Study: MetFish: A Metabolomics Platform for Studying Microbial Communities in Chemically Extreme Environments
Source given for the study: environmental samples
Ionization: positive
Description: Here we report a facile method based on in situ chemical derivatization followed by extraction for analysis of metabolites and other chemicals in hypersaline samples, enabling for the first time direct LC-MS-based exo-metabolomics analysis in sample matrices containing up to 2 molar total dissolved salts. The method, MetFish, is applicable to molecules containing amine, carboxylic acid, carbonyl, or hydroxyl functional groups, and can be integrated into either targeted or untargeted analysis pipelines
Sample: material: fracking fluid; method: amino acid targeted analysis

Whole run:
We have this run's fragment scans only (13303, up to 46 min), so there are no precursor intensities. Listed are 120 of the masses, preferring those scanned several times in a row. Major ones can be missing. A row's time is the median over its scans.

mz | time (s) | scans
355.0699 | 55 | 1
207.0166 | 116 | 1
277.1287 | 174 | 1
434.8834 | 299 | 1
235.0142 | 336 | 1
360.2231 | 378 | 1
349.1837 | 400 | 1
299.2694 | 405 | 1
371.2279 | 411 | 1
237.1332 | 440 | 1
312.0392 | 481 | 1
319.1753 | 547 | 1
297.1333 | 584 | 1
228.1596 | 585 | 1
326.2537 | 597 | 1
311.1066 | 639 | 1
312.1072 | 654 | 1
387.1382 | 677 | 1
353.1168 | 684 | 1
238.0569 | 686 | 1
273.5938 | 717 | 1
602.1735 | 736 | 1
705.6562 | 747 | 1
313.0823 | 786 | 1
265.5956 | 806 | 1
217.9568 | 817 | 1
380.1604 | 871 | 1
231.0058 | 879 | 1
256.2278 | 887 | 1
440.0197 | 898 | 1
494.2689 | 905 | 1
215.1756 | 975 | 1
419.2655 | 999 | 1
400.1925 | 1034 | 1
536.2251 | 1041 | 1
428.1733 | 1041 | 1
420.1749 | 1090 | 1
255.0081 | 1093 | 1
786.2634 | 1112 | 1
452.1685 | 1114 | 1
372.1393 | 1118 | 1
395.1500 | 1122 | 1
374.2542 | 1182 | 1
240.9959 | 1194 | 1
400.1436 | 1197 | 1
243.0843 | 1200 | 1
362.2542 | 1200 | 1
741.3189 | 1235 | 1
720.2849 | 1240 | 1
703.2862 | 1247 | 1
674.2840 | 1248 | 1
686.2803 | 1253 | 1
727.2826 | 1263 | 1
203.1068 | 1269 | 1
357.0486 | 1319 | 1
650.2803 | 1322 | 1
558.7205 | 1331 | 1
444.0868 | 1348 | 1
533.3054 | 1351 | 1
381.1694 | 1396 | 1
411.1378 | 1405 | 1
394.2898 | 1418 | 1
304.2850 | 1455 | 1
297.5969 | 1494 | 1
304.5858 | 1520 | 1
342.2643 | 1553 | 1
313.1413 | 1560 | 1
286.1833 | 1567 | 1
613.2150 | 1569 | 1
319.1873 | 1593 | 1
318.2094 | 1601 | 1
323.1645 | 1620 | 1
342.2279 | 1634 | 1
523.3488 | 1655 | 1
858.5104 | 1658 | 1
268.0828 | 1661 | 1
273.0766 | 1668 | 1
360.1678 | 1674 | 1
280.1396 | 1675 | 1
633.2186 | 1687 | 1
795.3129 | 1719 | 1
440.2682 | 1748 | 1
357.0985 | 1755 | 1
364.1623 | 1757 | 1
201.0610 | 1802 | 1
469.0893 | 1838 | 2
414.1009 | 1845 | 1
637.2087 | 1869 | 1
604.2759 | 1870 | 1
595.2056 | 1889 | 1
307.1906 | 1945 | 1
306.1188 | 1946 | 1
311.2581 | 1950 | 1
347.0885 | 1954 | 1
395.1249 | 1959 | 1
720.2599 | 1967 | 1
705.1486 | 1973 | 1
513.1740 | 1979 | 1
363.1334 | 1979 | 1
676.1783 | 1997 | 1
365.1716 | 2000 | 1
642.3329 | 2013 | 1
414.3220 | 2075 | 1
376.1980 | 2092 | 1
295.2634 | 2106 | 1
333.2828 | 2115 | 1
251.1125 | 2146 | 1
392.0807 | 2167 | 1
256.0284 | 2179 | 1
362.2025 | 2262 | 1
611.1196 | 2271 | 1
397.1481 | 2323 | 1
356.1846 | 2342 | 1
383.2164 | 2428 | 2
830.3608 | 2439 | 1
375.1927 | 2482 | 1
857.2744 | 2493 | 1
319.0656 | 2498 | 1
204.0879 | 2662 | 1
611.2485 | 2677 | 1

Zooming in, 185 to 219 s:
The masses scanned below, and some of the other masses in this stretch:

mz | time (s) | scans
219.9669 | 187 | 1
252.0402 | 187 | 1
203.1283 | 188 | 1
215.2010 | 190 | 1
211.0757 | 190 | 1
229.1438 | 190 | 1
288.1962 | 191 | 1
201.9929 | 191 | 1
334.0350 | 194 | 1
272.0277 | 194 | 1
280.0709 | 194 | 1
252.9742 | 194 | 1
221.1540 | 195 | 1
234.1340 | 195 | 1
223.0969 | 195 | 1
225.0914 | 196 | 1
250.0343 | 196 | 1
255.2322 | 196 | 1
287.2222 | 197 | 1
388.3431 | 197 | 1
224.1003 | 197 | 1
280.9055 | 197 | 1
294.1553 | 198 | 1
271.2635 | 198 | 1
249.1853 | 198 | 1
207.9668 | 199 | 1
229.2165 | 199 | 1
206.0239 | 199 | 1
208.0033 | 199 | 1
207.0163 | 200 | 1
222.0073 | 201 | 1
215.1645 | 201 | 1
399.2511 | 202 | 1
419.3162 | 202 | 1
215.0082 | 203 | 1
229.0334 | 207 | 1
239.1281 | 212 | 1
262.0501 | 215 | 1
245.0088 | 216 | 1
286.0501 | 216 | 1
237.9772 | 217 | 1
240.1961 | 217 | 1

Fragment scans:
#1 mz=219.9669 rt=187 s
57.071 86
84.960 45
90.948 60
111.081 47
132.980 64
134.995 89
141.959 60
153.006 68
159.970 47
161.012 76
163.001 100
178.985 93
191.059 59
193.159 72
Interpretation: No confident match or formula.

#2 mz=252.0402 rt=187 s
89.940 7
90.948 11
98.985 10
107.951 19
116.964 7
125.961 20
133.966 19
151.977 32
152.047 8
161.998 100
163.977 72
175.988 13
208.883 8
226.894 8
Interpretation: Likely inorganic or metal-containing ion. (p = 0.80)

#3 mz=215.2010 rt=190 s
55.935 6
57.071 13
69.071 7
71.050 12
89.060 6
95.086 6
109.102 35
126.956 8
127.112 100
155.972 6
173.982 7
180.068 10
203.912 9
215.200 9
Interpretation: C13H27O2+; most likely C13H26O2 as [M+H]+. No structure assigned. (p = 0.99).
Peaks: 57.071: C4H9+ (loss of C9H18O2); 69.071: C5H9+ (loss of C8H18O2); 71.050: C4H7O+ (loss of C9H20O); 95.086: C7H11+; 109.102: C8H13+; 127.112: C8H15O+ (loss of C5H12O); 215.200: precursor

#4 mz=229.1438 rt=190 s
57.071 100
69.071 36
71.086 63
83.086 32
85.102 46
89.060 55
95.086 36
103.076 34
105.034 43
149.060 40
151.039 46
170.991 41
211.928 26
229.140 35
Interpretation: C12H21O4+; most likely C12H20O4 as [M+H]+. No structure assigned. (p = 0.96).
Peaks: 57.071: C4H9+ (loss of C8H12O4); 69.071: C5H9+ (loss of C7H12O4); 71.086: C5H11+ (loss of C7H10O4); 83.086: C6H11+ (loss of C6H10O4); 85.102: C6H13+ (loss of C6H8O4); 89.060: C4H9O2+ (loss of C8H12O2); 95.086: C7H11+ (loss of C5H10O4); 103.076: C5H11O2+ (loss of C7H10O2); 105.034: C7H5O+; 149.060: C9H9O2+

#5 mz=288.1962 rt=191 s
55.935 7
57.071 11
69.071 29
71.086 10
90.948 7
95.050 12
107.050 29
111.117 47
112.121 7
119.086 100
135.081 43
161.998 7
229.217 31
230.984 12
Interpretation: C18H26NO2+; most likely C18H22O2 as [M+NH4]+. No structure assigned. (p = 0.98).
Peaks: 57.071: C4H9+; 69.071: C5H9+; 71.086: C5H11+; 95.050: C6H7O+ (loss of C12H19NO); 107.050: C7H7O+ (loss of C11H19NO); 111.117: C8H15+ (loss of C10H11NO2); 119.086: C9H11+ (loss of C9H15NO2); 135.081: C9H11O+ (loss of C9H15NO)

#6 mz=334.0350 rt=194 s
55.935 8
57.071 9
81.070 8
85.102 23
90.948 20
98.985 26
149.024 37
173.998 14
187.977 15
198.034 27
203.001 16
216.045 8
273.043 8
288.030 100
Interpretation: Likely metal adduct ion. (p = 0.55)

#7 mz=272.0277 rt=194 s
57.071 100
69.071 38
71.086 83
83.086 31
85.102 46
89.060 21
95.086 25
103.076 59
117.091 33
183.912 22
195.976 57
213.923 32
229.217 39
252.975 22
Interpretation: Low-mass fragments fit 71.086 C5H11+, 69.071 C5H9+, 57.071 C4H9+.

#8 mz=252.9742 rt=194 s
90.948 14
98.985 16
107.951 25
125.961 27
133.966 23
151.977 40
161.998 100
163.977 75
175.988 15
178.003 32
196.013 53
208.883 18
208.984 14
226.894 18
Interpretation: Likely inorganic or metal-containing ion. (p = 0.80)

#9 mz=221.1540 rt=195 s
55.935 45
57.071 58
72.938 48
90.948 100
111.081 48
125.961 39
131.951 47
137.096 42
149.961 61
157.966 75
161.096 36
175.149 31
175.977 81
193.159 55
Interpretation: C14H21O2+; most likely C14H20O2 as [M+H]+. No structure assigned. Some main peaks are unassigned, so the spectrum may be mixed.

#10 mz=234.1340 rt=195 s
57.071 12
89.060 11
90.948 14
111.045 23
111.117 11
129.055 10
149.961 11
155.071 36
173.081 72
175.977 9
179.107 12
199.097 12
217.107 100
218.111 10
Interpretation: The ion is C10H20NO5+. (p = 1.00).
Peaks: 57.071: C4H9+ (loss of C6H11NO5); 89.060: C4H9O2+ (loss of C6H11NO3); 111.045: C6H7O2+; 111.117: C8H15+ (loss of C2H5NO5); 129.055: C6H9O3+ (loss of C4H11NO2); 155.071: C8H11O3+; 173.081: C8H13O4+ (loss of C2H7NO); 199.097: C10H15O4+ (loss of H2O + NH3); 217.107: C10H17O5+ (loss of NH3)

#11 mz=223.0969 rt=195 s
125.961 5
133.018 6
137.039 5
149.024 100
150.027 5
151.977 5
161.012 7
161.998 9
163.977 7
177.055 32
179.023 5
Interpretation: [M+H]+ of C12H14O4, probably Diethyl phthalate, CCOC(=O)c1ccccc1C(=O)OCC. (p = 0.83).
Peaks: 149.024: C8H5O3+ (loss of C4H10O); 177.055: C10H9O3+ (loss of C2H6O)
Structure candidates for C12H14O4 [M+H]+, most likely first: 0.83 Diethyl phthalate, CCOC(=O)c1ccccc1C(=O)OCC; 0.17 something else

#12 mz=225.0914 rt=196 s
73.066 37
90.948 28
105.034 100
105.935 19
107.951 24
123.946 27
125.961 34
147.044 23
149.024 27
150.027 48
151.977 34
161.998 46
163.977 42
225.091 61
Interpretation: C15H13O2+; most likely C15H12O2 as [M+H]+. No structure assigned. Some main peaks are unassigned, so the spectrum may be mixed.

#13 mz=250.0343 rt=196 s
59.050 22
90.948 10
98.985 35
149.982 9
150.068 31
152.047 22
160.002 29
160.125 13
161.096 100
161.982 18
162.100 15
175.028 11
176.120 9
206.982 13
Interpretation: Low-mass fragments fit 59.050 C3H7O+.

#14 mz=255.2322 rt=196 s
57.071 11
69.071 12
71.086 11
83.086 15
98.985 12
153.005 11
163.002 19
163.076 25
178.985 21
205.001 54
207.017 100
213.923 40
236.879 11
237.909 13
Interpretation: C16H31O2+; most likely C16H30O2 as [M+H]+. No structure assigned. Some main peaks are unassigned, so the spectrum may be mixed.

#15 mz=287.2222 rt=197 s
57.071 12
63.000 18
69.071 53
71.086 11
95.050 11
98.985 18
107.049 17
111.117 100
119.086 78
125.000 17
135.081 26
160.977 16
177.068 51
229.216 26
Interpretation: C16H31O4+; most likely C16H30O4 as [M+H]+. No structure assigned. (p = 0.78).
Peaks: 57.071: C4H9+; 69.071: C5H9+; 71.086: C5H11+; 95.050: C6H7O+; 107.049: C7H7O+; 111.117: C8H15+ (loss of C8H16O4); 119.086: C9H11+; 135.081: C9H11O+

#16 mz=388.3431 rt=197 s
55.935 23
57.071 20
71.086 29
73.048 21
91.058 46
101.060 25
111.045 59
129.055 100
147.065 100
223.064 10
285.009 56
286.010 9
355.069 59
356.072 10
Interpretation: C22H46NO4+; most likely C22H42O4 as [M+NH4]+. No structure assigned. (p = 1.00). Likely class: Fatty Acyls.
Peaks: 57.071: C4H9+; 71.086: C5H11+; 101.060: C5H9O2+; 111.045: C6H7O2+; 129.055: C6H9O3+; 147.065: C6H11O4+
Structure candidates for C22H42O4 [M+NH4]+, most likely first: 0.18 Di(2-ethylhexyl) adipate, CCCCC(CC)COC(=O)CCCCC(=O)OCC(CC)CCCC; 0.08 6-hexadecan-7-yloxy-6-oxohexanoic acid, CCCCCCCCCC(CCCCCC)OC(=O)CCCCC(=O)O; 0.07 dioctan-2-yl hexanedioate, CCCCCCC(C)OC(=O)CCCCC(=O)OC(C)CCCCCC; 0.04 Dioctyl adipate, CCCCCCCCOC(=O)CCCCC(=O)OCCCCCCCC; 0.63 something else

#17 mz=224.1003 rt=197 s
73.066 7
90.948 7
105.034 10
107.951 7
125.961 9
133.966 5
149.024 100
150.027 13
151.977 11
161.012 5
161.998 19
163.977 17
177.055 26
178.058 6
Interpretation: [M+H]+ of C12H14O4, probably Diethyl phthalate, CCOC(=O)c1ccccc1C(=O)OCC. The selected precursor is its M+1 isotope peak. (p = 0.79)

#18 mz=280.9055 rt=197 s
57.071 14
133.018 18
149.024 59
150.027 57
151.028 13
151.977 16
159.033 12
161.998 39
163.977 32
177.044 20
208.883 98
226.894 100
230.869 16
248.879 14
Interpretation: Losses from the precursor: CH4O to 248.879. Low-mass fragments fit 57.071 C4H9+.

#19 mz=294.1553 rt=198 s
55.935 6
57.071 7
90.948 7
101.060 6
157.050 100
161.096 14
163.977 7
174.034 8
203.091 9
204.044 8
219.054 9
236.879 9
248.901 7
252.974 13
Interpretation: Tentatively Triethyl citrate, CCOC(=O)CC(O)(CC(=O)OCC)C(=O)OCC (C12H20O7, [M+NH4]+). (p = 0.56). Likely class: Carboxylic acids and derivatives.
Peaks: 57.071: C4H9+; 101.060: C5H9O2+ (loss of C7H15NO5); 157.050: C7H9O4+; 161.096: C11H13O+
Structure candidates for C12H20O7 [M+NH4]+, most likely first: 0.56 Triethyl citrate, CCOC(=O)CC(O)(CC(=O)OCC)C(=O)OCC; 0.04 triethyl 1-hydroxypropane-1,2,3-tricarboxylate, CCOC(=O)CC(C(=O)OCC)C(O)C(=O)OCC; 0.40 something else

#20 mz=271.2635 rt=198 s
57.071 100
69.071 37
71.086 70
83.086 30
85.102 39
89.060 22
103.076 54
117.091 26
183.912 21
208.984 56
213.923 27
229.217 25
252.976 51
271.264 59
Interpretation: C17H35O2+; most likely C17H34O2 as [M+H]+. No structure assigned. (p = 0.93). Likely class: Fatty Acyls.
Peaks: 57.071: C4H9+; 69.071: C5H9+; 71.086: C5H11+; 83.086: C6H11+ (loss of C11H24O2); 85.102: C6H13+ (loss of C11H22O2); 103.076: C5H11O2+ (loss of C12H24); 117.091: C6H13O2+ (loss of C11H22); 229.217: C14H29O2+ (loss of C3H6); 271.264: precursor
Structure candidates for C17H34O2 [M+H]+, most likely first: 0.36 Methyl hexadecanoate, CCCCCCCCCCCCCCCC(=O)OC; 0.64 something else

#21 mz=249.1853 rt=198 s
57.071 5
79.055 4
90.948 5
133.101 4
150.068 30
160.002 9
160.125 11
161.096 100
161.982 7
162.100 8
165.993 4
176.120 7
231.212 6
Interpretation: C16H25O2+; most likely C16H24O2 as [M+H]+. No structure assigned. (p = 0.96).
Peaks: 57.071: C4H9+ (loss of C12H16O2); 79.055: C6H7+ (loss of C10H18O2); 133.101: C10H13+ (loss of C6H12O2); 150.068: C9H10O2+•; 160.125: C12H16+•; 161.096: C11H13O+ (loss of C5H12O)

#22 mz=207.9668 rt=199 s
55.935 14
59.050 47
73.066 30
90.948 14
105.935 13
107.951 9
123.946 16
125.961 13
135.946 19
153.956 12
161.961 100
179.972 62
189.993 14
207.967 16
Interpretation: Likely inorganic or metal-containing ion. (p = 0.80)

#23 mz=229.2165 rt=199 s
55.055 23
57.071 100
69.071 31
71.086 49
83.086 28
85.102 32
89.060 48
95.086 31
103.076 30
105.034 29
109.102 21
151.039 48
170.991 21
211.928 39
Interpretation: C14H29O2+; most likely C14H28O2 as [M+H]+. No structure assigned. (p = 0.99).
Peaks: 55.055: C4H7+ (loss of C10H22O2); 57.071: C4H9+ (loss of C10H20O2); 69.071: C5H9+ (loss of C9H20O2); 71.086: C5H11+ (loss of C9H18O2); 83.086: C6H11+ (loss of C8H18O2); 85.102: C6H13+ (loss of C8H16O2); 95.086: C7H11+; 103.076: C5H11O2+ (loss of C9H18); 109.102: C8H13+

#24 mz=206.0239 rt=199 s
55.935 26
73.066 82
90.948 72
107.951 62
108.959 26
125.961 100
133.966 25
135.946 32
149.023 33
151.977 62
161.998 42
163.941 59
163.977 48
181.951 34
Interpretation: Likely inorganic or metal-containing ion. (p = 0.80)

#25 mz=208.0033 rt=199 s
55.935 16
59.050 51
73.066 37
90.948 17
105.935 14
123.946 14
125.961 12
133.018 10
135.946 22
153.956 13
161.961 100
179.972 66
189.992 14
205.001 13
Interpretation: Likely inorganic or metal-containing ion. (p = 0.80)

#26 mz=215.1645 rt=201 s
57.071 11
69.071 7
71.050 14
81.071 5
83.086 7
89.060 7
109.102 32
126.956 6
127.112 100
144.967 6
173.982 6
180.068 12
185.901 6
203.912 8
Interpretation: C12H23O3+; most likely C12H22O3 as [M+H]+. No structure assigned. (p = 0.97).
Peaks: 57.071: C4H9+ (loss of C8H14O3); 69.071: C5H9+ (loss of C7H14O3); 71.050: C4H7O+ (loss of C8H16O2); 81.071: C6H9+ (loss of C6H14O3); 83.086: C6H11+ (loss of C6H12O3); 109.102: C8H13+ (loss of C4H10O3); 127.112: C8H15O+ (loss of C4H8O2)

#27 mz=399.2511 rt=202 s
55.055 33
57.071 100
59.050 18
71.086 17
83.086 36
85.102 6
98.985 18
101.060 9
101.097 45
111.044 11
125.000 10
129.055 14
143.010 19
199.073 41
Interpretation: Neutral formula C18H39O7P ([M+H]+); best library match Tri(butoxyethyl)phosphate, SMILES CCCCOCCOP(=O)(OCCOCCCC)OCCOCCCC. Class: Organic phosphoric acids and derivatives.
Peaks: 55.055: C4H7+; 57.071: C4H9+; 59.050: C3H7O+; 83.086: C6H11+; 98.985: H4O4P+; 101.097: C6H13O+; 125.000: C2H6O4P+; 143.010: C2H8O5P+; 199.073: C6H16O5P+

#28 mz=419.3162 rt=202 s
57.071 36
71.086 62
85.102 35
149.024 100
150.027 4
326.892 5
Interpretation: The ion is C26H43O4+. (p = 1.00). Likely class: Benzene and substituted derivatives.
Peaks: 57.071: C4H9+; 71.086: C5H11+; 85.102: C6H13+; 149.024: C8H5O3+

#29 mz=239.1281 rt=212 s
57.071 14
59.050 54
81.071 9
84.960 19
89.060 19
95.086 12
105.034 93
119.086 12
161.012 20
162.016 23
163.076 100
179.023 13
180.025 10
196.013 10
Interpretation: The ion is C13H19O4+. (p = 0.98). Likely class: Benzene and substituted derivatives.
Peaks: 57.071: C4H9+ (loss of C9H10O4); 59.050: C3H7O+ (loss of C10H12O3); 81.071: C6H9+ (loss of C7H10O4); 89.060: C4H9O2+ (loss of C9H10O2); 95.086: C7H11+ (loss of C6H8O4); 105.034: C7H5O+ (loss of C6H14O3); 119.086: C9H11+ (loss of C4H8O4); 163.076: C10H11O2+ (loss of C3H8O2)

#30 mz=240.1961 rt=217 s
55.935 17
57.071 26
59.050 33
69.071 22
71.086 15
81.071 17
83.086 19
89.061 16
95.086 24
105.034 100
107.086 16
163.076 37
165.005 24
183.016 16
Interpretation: C14H26NO2+; most likely C14H22O2 as [M+NH4]+. No structure assigned. (p = 0.94).
Peaks: 57.071: C4H9+ (loss of C10H17NO2); 59.050: C3H7O+ (loss of C11H19NO); 69.071: C5H9+ (loss of C9H17NO2); 71.086: C5H11+ (loss of C9H15NO2); 81.071: C6H9+ (loss of C8H17NO2); 83.086: C6H11+ (loss of C8H15NO2); 95.086: C7H11+ (loss of C7H15NO2); 105.034: C7H5O+; 107.086: C8H11+ (loss of C6H15NO2)

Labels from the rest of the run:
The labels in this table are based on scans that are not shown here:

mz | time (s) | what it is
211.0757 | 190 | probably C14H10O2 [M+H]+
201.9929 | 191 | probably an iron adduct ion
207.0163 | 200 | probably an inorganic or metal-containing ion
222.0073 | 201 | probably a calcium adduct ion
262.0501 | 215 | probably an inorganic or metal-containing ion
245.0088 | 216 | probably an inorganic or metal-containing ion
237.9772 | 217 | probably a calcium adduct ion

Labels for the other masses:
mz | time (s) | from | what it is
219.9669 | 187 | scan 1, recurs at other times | unassigned (perhaps background, or a peak's tail)
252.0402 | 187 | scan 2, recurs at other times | probably an inorganic or metal-containing ion (perhaps background, or a peak's tail)
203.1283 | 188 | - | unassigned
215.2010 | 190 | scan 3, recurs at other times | probably C13H26O2 [M+H]+ (perhaps background, or a peak's tail)
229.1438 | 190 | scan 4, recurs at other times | probably C12H20O4 [M+H]+ (perhaps background, or a peak's tail)
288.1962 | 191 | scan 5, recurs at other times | probably C18H22O2 [M+NH4]+ (perhaps background, or a peak's tail)
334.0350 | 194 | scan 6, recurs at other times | probably a metal adduct ion (perhaps background, or a peak's tail)
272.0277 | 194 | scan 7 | unassigned
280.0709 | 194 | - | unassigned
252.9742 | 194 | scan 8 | probably an inorganic or metal-containing ion
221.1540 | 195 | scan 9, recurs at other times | probably C14H20O2 [M+H]+ (the spectrum may be mixed) (perhaps background, or a peak's tail)
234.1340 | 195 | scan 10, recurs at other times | C10H20NO5+ (perhaps background, or a peak's tail)
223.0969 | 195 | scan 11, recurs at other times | likely Diethyl phthalate, C12H14O4 [M+H]+, usually a lab contaminant (perhaps background, or a peak's tail)
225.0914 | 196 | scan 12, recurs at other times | probably C15H12O2 [M+H]+ (the spectrum may be mixed) (perhaps background, or a peak's tail)
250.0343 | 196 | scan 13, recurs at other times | unassigned (perhaps background, or a peak's tail)
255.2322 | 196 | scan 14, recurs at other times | probably C16H30O2 [M+H]+ (the spectrum may be mixed) (perhaps background, or a peak's tail)
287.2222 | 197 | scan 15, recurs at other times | probably C16H30O4 [M+H]+ (perhaps background, or a peak's tail)
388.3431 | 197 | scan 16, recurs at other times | probably C22H42O4 [M+NH4]+ (perhaps background, or a peak's tail)
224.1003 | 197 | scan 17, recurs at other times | perhaps an isotope peak of C12H15O4+ (perhaps background, or a peak's tail)
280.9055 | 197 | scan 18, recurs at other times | unassigned (perhaps background, or a peak's tail)
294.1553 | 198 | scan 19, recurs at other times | tentatively Triethyl citrate, C12H20O7 [M+NH4]+, usually a lab contaminant (perhaps background, or a peak's tail)
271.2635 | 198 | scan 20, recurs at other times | probably C17H34O2 [M+H]+ (perhaps background, or a peak's tail)
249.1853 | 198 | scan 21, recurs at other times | probably C16H24O2 [M+H]+ (perhaps background, or a peak's tail)
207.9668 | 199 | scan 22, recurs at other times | probably an inorganic or metal-containing ion (perhaps background, or a peak's tail)
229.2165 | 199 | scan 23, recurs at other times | probably C14H28O2 [M+H]+ (perhaps background, or a peak's tail)
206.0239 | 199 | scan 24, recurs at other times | probably an inorganic or metal-containing ion (perhaps background, or a peak's tail)
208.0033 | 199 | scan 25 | probably an inorganic or metal-containing ion
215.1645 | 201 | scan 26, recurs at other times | probably C12H22O3 [M+H]+ (perhaps background, or a peak's tail)
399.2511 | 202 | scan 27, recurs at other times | putatively Tri(butoxyethyl)phosphate, C18H39O7P [M+H]+, usually a lab contaminant (perhaps background, or a peak's tail)
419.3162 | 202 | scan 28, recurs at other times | C26H43O4+ (perhaps background, or a peak's tail)
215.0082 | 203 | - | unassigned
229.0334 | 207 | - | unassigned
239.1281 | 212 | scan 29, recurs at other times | C13H19O4+ (perhaps background, or a peak's tail)
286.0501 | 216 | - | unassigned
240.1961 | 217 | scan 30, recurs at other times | probably C14H22O2 [M+NH4]+ (perhaps background, or a peak's tail)